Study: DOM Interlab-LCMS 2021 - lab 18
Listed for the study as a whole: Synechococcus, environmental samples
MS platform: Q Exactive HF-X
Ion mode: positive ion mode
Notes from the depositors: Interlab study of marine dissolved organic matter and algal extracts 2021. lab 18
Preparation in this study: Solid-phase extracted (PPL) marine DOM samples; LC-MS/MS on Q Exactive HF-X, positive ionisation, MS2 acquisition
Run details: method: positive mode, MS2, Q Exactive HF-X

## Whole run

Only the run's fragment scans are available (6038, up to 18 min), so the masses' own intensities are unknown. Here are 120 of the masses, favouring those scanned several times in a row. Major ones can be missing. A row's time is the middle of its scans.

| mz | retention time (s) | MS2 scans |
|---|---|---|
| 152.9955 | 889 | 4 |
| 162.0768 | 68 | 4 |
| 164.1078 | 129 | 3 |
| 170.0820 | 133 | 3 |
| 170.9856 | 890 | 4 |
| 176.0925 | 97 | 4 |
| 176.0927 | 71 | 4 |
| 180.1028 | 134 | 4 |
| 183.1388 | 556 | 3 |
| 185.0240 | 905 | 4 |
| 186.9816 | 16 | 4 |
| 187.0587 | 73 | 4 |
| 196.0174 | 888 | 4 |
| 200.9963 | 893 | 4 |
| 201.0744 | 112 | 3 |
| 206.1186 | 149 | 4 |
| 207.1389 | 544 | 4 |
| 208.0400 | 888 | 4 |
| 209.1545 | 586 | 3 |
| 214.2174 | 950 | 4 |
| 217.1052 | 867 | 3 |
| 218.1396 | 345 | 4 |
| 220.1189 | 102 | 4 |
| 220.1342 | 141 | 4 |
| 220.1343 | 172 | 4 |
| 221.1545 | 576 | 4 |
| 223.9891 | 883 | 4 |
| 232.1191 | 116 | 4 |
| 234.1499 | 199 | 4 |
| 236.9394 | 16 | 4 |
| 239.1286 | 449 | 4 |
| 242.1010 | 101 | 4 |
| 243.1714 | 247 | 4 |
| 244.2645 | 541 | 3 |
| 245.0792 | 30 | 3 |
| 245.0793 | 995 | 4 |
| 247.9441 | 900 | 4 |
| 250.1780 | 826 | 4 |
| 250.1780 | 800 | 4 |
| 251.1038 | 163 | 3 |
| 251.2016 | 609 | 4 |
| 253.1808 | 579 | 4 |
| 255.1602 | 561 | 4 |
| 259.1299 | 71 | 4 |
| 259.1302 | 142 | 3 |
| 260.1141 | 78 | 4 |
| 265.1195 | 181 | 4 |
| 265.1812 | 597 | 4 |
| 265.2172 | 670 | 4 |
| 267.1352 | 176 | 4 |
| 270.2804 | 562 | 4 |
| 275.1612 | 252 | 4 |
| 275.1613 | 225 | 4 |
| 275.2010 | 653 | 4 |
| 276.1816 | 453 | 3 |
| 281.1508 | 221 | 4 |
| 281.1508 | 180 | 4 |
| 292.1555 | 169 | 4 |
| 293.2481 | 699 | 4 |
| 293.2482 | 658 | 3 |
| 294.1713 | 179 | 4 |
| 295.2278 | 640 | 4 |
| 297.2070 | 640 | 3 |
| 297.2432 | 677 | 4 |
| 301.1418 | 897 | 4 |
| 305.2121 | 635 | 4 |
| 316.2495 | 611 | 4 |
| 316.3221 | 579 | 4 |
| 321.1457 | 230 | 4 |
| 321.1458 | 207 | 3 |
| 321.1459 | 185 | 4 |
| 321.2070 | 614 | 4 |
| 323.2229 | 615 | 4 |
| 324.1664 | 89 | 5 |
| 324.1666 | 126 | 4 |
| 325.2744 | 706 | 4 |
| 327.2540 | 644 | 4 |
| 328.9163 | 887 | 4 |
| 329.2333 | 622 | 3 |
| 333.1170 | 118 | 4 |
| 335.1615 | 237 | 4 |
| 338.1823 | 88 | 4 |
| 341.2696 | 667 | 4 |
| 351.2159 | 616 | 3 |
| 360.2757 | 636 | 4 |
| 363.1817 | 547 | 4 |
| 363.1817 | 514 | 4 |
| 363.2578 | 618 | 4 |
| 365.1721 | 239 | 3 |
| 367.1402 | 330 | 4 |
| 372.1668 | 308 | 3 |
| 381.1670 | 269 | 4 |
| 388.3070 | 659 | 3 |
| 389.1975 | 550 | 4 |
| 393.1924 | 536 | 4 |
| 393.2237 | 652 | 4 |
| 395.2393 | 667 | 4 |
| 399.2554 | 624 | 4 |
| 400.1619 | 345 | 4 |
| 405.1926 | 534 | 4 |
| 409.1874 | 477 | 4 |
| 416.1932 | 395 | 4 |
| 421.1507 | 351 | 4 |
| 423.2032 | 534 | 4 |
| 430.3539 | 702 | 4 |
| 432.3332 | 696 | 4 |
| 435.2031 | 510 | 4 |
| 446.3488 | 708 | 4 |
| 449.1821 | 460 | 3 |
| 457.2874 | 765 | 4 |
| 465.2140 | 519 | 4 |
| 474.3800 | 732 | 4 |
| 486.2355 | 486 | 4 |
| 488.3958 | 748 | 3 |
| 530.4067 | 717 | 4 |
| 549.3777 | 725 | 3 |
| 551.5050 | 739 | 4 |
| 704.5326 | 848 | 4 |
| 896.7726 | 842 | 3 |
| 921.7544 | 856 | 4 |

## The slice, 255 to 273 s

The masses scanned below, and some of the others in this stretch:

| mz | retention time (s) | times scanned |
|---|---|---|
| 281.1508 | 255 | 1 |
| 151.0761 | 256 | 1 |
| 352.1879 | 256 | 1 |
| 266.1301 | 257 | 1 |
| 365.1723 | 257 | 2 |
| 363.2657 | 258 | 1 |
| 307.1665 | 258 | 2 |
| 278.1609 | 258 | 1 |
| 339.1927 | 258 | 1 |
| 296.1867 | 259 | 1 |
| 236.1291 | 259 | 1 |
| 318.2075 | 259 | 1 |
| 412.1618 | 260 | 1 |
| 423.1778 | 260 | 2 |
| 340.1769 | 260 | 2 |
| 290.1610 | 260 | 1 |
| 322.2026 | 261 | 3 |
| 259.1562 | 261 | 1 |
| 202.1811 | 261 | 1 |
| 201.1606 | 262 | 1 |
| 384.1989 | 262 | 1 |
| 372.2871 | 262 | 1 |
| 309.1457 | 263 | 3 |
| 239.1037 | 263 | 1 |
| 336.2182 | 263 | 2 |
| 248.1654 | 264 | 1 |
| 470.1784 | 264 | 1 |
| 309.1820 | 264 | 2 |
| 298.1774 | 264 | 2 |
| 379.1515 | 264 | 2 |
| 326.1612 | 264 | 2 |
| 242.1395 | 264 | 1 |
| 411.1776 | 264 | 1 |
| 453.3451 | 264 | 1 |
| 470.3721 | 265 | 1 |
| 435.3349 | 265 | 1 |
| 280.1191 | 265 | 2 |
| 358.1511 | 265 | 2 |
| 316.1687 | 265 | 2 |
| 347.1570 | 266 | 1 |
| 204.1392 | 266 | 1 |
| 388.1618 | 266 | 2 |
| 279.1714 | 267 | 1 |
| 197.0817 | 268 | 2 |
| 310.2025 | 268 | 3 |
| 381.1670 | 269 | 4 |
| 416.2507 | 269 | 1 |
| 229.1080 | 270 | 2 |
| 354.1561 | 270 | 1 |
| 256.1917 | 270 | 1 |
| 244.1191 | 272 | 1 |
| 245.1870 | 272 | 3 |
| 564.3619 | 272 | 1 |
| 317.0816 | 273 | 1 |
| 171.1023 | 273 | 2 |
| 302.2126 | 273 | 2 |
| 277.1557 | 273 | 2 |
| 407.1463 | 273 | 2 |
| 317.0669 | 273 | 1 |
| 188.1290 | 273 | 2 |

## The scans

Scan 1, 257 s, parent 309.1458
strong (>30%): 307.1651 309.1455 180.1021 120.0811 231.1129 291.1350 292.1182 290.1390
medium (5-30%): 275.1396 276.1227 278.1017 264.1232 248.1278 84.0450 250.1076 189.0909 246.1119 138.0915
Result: Likely formula C15H20N2O5 ([M+H]+, ion C15H21N2O5+). Confidence 0.83.
Fragment ions: 309.1455 precursor; 292.1182 C15H18NO5+ loss of NH3; 291.1350 C15H19N2O4+ loss of H2O; 278.1017 C14H16NO5+ loss of CH5N; 264.1232 C14H18NO4+ loss of CH3NO; 250.1076 C13H16NO4+ loss of C2H5NO; 248.1278 C14H18NO3+ loss of CH3NO2; 246.1119 C14H16NO3+ loss of CH5NO2; 231.1129 C13H15N2O2+ loss of C2H6O3; 189.0909 C12H13O2+; 180.1021 C10H14NO2+; 138.0915 C8H12NO+; 120.0811 C8H10N+; 84.0450 C4H6NO+

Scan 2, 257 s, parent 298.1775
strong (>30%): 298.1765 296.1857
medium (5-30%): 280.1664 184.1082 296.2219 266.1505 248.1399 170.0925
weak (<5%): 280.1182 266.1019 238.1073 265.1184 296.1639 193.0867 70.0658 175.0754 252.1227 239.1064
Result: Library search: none. Formula: undetermined. Losses from the precursor: H2O to 280.1664, CH4O to 266.1505. Small ions: 70.0658 C4H8N+.

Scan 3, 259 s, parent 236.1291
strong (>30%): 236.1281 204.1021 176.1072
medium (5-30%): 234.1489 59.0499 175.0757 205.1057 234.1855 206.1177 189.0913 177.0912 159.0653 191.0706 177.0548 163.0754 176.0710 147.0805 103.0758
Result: Likely formula C13H17NO3 ([M+H]+, ion C13H18NO3+). Confidence 0.84.
Ranked candidates: Eupatoriochromene, CC(=O)c1cc2c(cc1O)OC(C)(C)C=C2 as [M+NH4]+, p=0.14; methyl (3S,4R)-4-(4-methoxyphenyl)pyrrolidine-3-carboxylate, COC(=O)C1CNCC1c1ccc(OC)cc1 as [M+H]+, p=0.03; 1-(6-hydroxy-2,2-dimethylchromen-7-yl)ethanone, CC(=O)c1cc2c(cc1O)C=CC(C)(C)O2 as [M+NH4]+, p=0.03; something else, p=0.80
Fragment ions: 236.1281 precursor; 206.1177 C12H16NO2+ loss of CH2O; 204.1021 C12H14NO2+ loss of CH4O; 191.0706 C11H11O3+ loss of C2H7N; 189.0913 C12H13O2+ loss of CH5NO; 177.0912 C11H13O2+ loss of C2H5NO; 177.0548 C10H9O3+ loss of C3H9N; 176.1072 C11H14NO+ loss of C2H4O2; 176.0710 C10H10NO2+ loss of C3H8O; 175.0757 C11H11O2+ loss of C2H7NO; 163.0754 C10H11O2+ loss of C3H7NO; 147.0805 C10H11O+ loss of C3H7NO2; 103.0758 C5H11O2+; 59.0499 C3H7O+

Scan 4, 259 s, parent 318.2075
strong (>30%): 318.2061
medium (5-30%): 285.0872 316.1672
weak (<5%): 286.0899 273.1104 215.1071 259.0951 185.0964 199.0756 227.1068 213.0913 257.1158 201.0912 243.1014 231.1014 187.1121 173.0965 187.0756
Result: Likely formula C19H24O3 ([M+NH4]+, ion C19H28NO3+).

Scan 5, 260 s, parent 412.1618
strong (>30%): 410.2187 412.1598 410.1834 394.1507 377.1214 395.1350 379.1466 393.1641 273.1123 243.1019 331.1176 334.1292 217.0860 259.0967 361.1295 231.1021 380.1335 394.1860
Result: Best ion formula, uncertain: C19H26NO9+. This scan alone may not settle the call. Confidence 0.75.
Fragment ions: 412.1598 precursor; 395.1350 C19H23O9+ loss of NH3; 394.1507 C19H24NO8+ loss of H2O; 380.1335 C18H22NO8+ loss of CH4O; 334.1292 C17H20NO6+ loss of C2H6O3; 331.1176 C18H19O6+; 273.1123 C16H17O4+; 259.0967 C15H15O4+; 243.1019 C15H15O3+; 231.1021 C14H15O3+; 217.0860 C13H13O3+

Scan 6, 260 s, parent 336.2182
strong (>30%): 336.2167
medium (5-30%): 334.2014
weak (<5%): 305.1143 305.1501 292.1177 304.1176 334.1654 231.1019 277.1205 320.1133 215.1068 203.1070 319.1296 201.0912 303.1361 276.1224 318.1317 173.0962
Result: Ion formula C19H30NO4+; adduct and structure open.

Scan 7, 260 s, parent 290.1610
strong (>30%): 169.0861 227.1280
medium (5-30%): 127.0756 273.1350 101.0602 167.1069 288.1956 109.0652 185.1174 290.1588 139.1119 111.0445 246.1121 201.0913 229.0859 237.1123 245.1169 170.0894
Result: Likely formula C13H20O6 ([M+NH4]+, ion C13H24NO6+). Confidence 0.86.
Ranked candidates for C13H20O6 [M+NH4]+: 6,8-dioxotridecanedioic acid, O=C(O)CCCCC(=O)CC(=O)CCCCC(=O)O, p=0.05; CCC1CC(=O)OC(C)CC(=O)OC(C)CC(=O)O1, p=0.03; CC(C)(CC(=O)CC(=O)CC(C)(C)C(=O)O)C(=O)O (in silico), p=0.03; something else, p=0.89
Fragment ions: 290.1588 precursor; 273.1350 C13H21O6+ loss of NH3; 237.1123 C13H17O4+ loss of 2 H2O + NH3; 227.1280 C12H19O4+ loss of CH5NO2; 201.0913 C13H13O2+; 185.1174 C10H17O3+; 169.0861 C9H13O3+; 167.1069 C10H15O2+; 139.1119 C9H15O+; 127.0756 C7H11O2+; 111.0445 C6H7O2+; 109.0652 C7H9O+; 101.0602 C5H9O2+

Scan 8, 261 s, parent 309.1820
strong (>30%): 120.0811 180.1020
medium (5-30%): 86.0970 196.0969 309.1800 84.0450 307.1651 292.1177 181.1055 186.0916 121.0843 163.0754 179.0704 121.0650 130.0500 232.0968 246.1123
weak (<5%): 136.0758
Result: Likely formula C16H24N2O4 ([M+H]+, ion C16H25N2O4+). Confidence 0.90.
Fragment ions: 309.1800 precursor; 246.1123 C14H16NO3+; 232.0968 C13H14NO3+; 196.0969 C10H14NO3+; 180.1020 C10H14NO2+; 179.0704 C10H11O3+; 163.0754 C10H11O2+; 136.0758 C8H10NO+; 130.0500 C5H8NO3+; 121.0650 C8H9O+; 120.0811 C8H10N+; 86.0970 C5H12N+; 84.0450 C4H6NO+

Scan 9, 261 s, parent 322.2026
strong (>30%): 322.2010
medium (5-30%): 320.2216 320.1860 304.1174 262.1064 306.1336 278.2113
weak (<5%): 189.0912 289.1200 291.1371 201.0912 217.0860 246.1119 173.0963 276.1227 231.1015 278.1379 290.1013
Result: Best ion formula, uncertain: C18H28NO4+.

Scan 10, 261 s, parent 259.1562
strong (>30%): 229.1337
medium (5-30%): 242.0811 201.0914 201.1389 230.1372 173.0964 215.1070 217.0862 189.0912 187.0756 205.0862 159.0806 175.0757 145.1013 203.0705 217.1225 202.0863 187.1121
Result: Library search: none. Ranked ion formulas (unconfirmed): C14H19N4O+ 0.46.

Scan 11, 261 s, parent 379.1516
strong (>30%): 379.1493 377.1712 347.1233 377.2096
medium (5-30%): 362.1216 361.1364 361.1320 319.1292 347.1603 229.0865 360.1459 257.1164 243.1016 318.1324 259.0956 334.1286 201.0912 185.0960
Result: Likely calcium adduct ion: CaC15H28N2O5Na+. Confidence 0.61.

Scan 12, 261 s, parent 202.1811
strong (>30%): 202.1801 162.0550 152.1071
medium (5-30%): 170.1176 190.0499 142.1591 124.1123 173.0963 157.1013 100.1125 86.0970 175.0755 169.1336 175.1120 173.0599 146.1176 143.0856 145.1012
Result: Best ion formula, uncertain: C11H24NO2+.

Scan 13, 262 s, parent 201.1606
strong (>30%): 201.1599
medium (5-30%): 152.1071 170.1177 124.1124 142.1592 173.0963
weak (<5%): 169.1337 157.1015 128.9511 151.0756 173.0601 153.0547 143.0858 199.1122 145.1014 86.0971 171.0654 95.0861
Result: Best ion formula, uncertain: C10H21N2O2+. Confidence 0.83.
Fragment ions: 201.1599 precursor; 170.1177 C9H16NO2+ loss of CH5N; 169.1337 C9H17N2O+ loss of CH4O; 152.1071 C9H14NO+; 142.1592 C9H20N+ loss of CHNO2; 124.1124 C8H14N+ loss of C2H7NO2; 95.0861 C7H11+; 86.0971 C5H12N+

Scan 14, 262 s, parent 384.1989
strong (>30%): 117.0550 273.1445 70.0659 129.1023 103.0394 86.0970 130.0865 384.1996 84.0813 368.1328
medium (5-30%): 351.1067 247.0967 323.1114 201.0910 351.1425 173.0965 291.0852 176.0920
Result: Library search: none. Formula: undetermined. Small ions: 117.0550 C5H9O3+, 103.0394 C4H7O3+, 86.0970 C5H12N+, 84.0813 C5H10N+, 70.0659 C4H8N+. Commonly read as 86.0970 (leucine or isoleucine immonium), 84.0813 (lysine or pipecolate immonium), 70.0659 (proline immonium), though other structures fit.

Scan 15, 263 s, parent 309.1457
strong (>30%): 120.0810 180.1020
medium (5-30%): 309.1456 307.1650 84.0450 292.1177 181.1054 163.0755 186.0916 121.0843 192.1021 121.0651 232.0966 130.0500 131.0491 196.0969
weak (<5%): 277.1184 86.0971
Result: Likely formula C15H20N2O5 ([M+H]+, ion C15H21N2O5+). Confidence 0.97. Class: Carboxylic acids and derivatives.
Ranked candidates for C15H20N2O5 [M+H]+: COC(=O)C(Cc1ccccc1)NC(=O)CCC(N)C(=O)O (in silico), p=0.23; something else, p=0.77
Fragment ions: 309.1456 precursor; 292.1177 C15H18NO5+ loss of NH3; 277.1184 C14H17N2O4+ loss of CH4O; 232.0966 C13H14NO3+ loss of C2H7NO2; 196.0969 C10H14NO3+; 192.1021 C11H14NO2+; 186.0916 C12H12NO+; 180.1020 C10H14NO2+; 163.0755 C10H11O2+; 131.0491 C9H7O+; 130.0500 C5H8NO3+; 121.0651 C8H9O+; 120.0810 C8H10N+; 86.0971 C5H12N+; 84.0450 C4H6NO+

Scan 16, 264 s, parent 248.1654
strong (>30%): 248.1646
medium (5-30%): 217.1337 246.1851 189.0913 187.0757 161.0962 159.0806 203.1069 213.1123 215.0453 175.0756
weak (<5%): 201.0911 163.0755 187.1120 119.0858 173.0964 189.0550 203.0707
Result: Ion formula C15H22NO2+; adduct and structure open. Confidence 0.98.
Fragment ions: 248.1646 precursor; 203.1069 C13H15O2+ loss of C2H7N; 189.0913 C12H13O2+ loss of C3H9N; 187.1120 C13H15O+ loss of C2H7NO; 175.0756 C11H11O2+ loss of C4H11N; 173.0964 C12H13O+ loss of C3H9NO; 163.0755 C10H11O2+ loss of C5H11N; 161.0962 C11H13O+ loss of C4H9NO; 159.0806 C11H11O+ loss of C4H11NO; 119.0858 C9H11+

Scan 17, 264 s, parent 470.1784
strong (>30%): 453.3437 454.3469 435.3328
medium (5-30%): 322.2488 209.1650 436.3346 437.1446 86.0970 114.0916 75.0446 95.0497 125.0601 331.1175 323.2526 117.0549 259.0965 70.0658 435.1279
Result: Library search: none. Formula: undetermined. Small ions: 117.0549 C5H9O3+, 95.0497 C6H7O+, 86.0970 C5H12N+, 75.0446 C3H7O2+, 70.0658 C4H8N+.

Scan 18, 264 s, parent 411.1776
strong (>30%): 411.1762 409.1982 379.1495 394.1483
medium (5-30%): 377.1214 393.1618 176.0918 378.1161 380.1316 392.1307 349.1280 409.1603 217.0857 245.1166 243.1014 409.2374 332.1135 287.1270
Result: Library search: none. Formula: undetermined. Losses from the precursor: CH4O to 379.1495.

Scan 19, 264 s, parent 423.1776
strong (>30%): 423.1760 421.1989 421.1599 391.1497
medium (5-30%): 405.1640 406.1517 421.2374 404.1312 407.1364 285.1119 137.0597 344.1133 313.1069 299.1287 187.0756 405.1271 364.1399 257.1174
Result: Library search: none. Formula: undetermined. Losses from the precursor: NH3 to 406.1517, CH4O to 391.1497.

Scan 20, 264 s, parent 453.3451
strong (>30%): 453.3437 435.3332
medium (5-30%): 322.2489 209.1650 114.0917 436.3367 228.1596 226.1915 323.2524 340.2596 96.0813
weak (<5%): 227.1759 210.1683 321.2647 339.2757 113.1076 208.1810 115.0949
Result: Ion formula C24H45N4O4+; adduct and structure open. Confidence 0.98. Class: Lactams.
Fragment ions: 453.3437 precursor; 435.3332 C24H43N4O3+ loss of H2O; 340.2596 C18H34N3O3+; 339.2757 C18H35N4O2+; 322.2489 C18H32N3O2+; 321.2647 C18H33N4O+; 228.1596 C12H22NO3+; 227.1759 C12H23N2O2+; 226.1915 C12H24N3O+; 209.1650 C12H21N2O+; 114.0917 C6H12NO+; 113.1076 C6H13N2+; 96.0813 C6H10N+

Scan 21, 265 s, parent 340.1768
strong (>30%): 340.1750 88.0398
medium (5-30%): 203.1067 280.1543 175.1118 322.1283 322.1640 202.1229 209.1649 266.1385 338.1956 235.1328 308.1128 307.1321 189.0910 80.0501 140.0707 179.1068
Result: Likely formula C17H25NO6 ([M+H]+, ion C17H26NO6+). Confidence 0.83.
Fragment ions: 340.1750 precursor; 322.1640 C17H24NO5+ loss of H2O; 280.1543 C15H22NO4+ loss of C2H4O2; 266.1385 C14H20NO4+ loss of C3H6O2; 235.1328 C14H19O3+; 203.1067 C13H15O2+; 202.1229 C13H16NO+; 189.0910 C12H13O2+; 179.1068 C11H15O2+; 175.1118 C12H15O+; 140.0707 C7H10NO2+; 88.0398 C3H6NO2+; 80.0501 C5H6N+

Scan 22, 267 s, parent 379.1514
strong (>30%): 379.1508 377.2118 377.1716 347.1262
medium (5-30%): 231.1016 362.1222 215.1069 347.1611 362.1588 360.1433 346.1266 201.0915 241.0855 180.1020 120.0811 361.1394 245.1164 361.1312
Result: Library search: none. Formula: undetermined. Losses from the precursor: H2O to 361.1394, CH4O to 347.1262. Small ions: 120.0811 C8H10N+. Commonly read as 120.0811 (phenylalanine immonium), though other structures fit.

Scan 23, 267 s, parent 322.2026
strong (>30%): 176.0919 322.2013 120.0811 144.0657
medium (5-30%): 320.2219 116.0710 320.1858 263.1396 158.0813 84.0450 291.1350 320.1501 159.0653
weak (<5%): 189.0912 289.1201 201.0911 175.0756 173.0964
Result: Best ion formula, uncertain: C18H28NO4+. Confidence 0.80.
Fragment ions: 322.2013 precursor; 189.0912 C12H13O2+; 176.0919 C7H14NO4+; 175.0756 C11H11O2+; 173.0964 C12H13O+; 159.0653 C7H11O4+; 158.0813 C7H12NO3+; 144.0657 C6H10NO3+; 120.0811 C8H10N+; 116.0710 C5H10NO2+; 84.0450 C4H6NO+

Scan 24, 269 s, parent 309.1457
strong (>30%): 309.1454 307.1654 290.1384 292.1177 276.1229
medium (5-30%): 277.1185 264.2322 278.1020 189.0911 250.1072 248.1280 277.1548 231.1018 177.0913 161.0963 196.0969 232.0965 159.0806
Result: Best ion formula, uncertain: C15H21N2O5+. This ion alone may not settle the call. Confidence 0.88.
Fragment ions: 309.1454 precursor; 292.1177 C15H18NO5+ loss of NH3; 278.1020 C14H16NO5+ loss of CH5N; 277.1185 C14H17N2O4+ loss of CH4O; 250.1072 C13H16NO4+ loss of C2H5NO; 248.1280 C14H18NO3+ loss of CH3NO2; 232.0965 C13H14NO3+ loss of C2H7NO2; 231.1018 C14H15O3+ loss of CH6N2O2; 196.0969 C10H14NO3+; 189.0911 C12H13O2+; 177.0913 C11H13O2+; 161.0963 C11H13O+; 159.0806 C11H11O+

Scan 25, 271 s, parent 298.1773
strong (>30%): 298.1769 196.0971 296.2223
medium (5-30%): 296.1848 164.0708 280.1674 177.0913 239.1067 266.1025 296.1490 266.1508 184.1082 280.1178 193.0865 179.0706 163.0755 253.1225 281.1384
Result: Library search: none. Formula: undetermined. Losses from the precursor: H2O to 280.1674, CH4O to 266.1508.

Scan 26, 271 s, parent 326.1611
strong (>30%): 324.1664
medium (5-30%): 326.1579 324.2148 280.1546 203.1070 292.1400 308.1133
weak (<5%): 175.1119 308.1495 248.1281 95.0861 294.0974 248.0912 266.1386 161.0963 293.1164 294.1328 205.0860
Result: Best ion formula, uncertain: C16H24NO6+. Some main peaks are unassigned, so the spectrum may be mixed.

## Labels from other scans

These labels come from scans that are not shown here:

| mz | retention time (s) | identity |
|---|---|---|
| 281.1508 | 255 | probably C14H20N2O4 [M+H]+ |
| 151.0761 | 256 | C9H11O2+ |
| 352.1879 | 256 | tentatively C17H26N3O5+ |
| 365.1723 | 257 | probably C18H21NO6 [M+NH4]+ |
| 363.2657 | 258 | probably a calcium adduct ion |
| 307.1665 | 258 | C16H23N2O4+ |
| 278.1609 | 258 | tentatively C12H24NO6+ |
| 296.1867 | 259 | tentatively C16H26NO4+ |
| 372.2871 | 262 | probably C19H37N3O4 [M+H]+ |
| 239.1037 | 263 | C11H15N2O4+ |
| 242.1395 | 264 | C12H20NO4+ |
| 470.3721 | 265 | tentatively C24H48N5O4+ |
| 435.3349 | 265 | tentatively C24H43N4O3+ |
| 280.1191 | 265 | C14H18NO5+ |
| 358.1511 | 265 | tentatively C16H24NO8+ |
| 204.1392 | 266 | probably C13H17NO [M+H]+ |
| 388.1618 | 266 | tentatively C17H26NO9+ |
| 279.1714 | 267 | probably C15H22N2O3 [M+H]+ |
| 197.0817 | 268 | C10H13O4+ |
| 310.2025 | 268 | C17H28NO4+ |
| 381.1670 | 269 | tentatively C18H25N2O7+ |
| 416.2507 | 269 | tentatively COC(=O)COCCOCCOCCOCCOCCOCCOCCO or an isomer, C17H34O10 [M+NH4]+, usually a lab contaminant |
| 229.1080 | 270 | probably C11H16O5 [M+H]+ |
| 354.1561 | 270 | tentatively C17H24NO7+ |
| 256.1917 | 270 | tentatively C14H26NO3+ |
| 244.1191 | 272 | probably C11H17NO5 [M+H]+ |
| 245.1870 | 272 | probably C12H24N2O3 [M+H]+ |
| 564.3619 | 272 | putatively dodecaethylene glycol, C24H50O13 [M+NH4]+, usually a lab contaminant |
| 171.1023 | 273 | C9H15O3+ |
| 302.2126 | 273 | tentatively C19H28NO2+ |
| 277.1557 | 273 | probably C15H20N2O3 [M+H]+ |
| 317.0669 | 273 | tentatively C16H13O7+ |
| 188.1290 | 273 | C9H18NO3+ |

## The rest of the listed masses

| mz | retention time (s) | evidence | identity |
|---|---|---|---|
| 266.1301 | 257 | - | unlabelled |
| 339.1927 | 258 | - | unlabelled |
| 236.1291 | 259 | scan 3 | probably C13H17NO3 [M+H]+ |
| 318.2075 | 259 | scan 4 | probably C19H24O3 [M+NH4]+ |
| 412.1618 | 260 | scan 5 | tentatively C19H26NO9+ |
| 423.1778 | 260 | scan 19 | unlabelled |
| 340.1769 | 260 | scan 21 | probably C17H25NO6 [M+H]+ |
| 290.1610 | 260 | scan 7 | probably C13H20O6 [M+NH4]+ |
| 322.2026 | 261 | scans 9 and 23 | tentatively C18H28NO4+ |
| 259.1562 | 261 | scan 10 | unlabelled |
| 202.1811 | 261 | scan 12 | tentatively C11H24NO2+ |
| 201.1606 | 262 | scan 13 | tentatively C10H21N2O2+ |
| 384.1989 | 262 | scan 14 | unlabelled |
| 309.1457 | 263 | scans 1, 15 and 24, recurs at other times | probably C15H20N2O5 [M+H]+ (perhaps background, or a peak's tail) |
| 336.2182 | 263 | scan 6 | probably C19H30NO4+ |
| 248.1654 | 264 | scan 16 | C15H22NO2+ |
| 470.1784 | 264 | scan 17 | unlabelled |
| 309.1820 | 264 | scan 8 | probably C16H24N2O4 [M+H]+ |
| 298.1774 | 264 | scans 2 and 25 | unlabelled |
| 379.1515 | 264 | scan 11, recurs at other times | probably a calcium adduct ion (perhaps background, or a peak's tail) |
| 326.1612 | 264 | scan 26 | tentatively C16H24NO6+ (the spectrum may be mixed) |
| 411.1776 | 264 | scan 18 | unlabelled |
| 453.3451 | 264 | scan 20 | C24H45N4O4+ |
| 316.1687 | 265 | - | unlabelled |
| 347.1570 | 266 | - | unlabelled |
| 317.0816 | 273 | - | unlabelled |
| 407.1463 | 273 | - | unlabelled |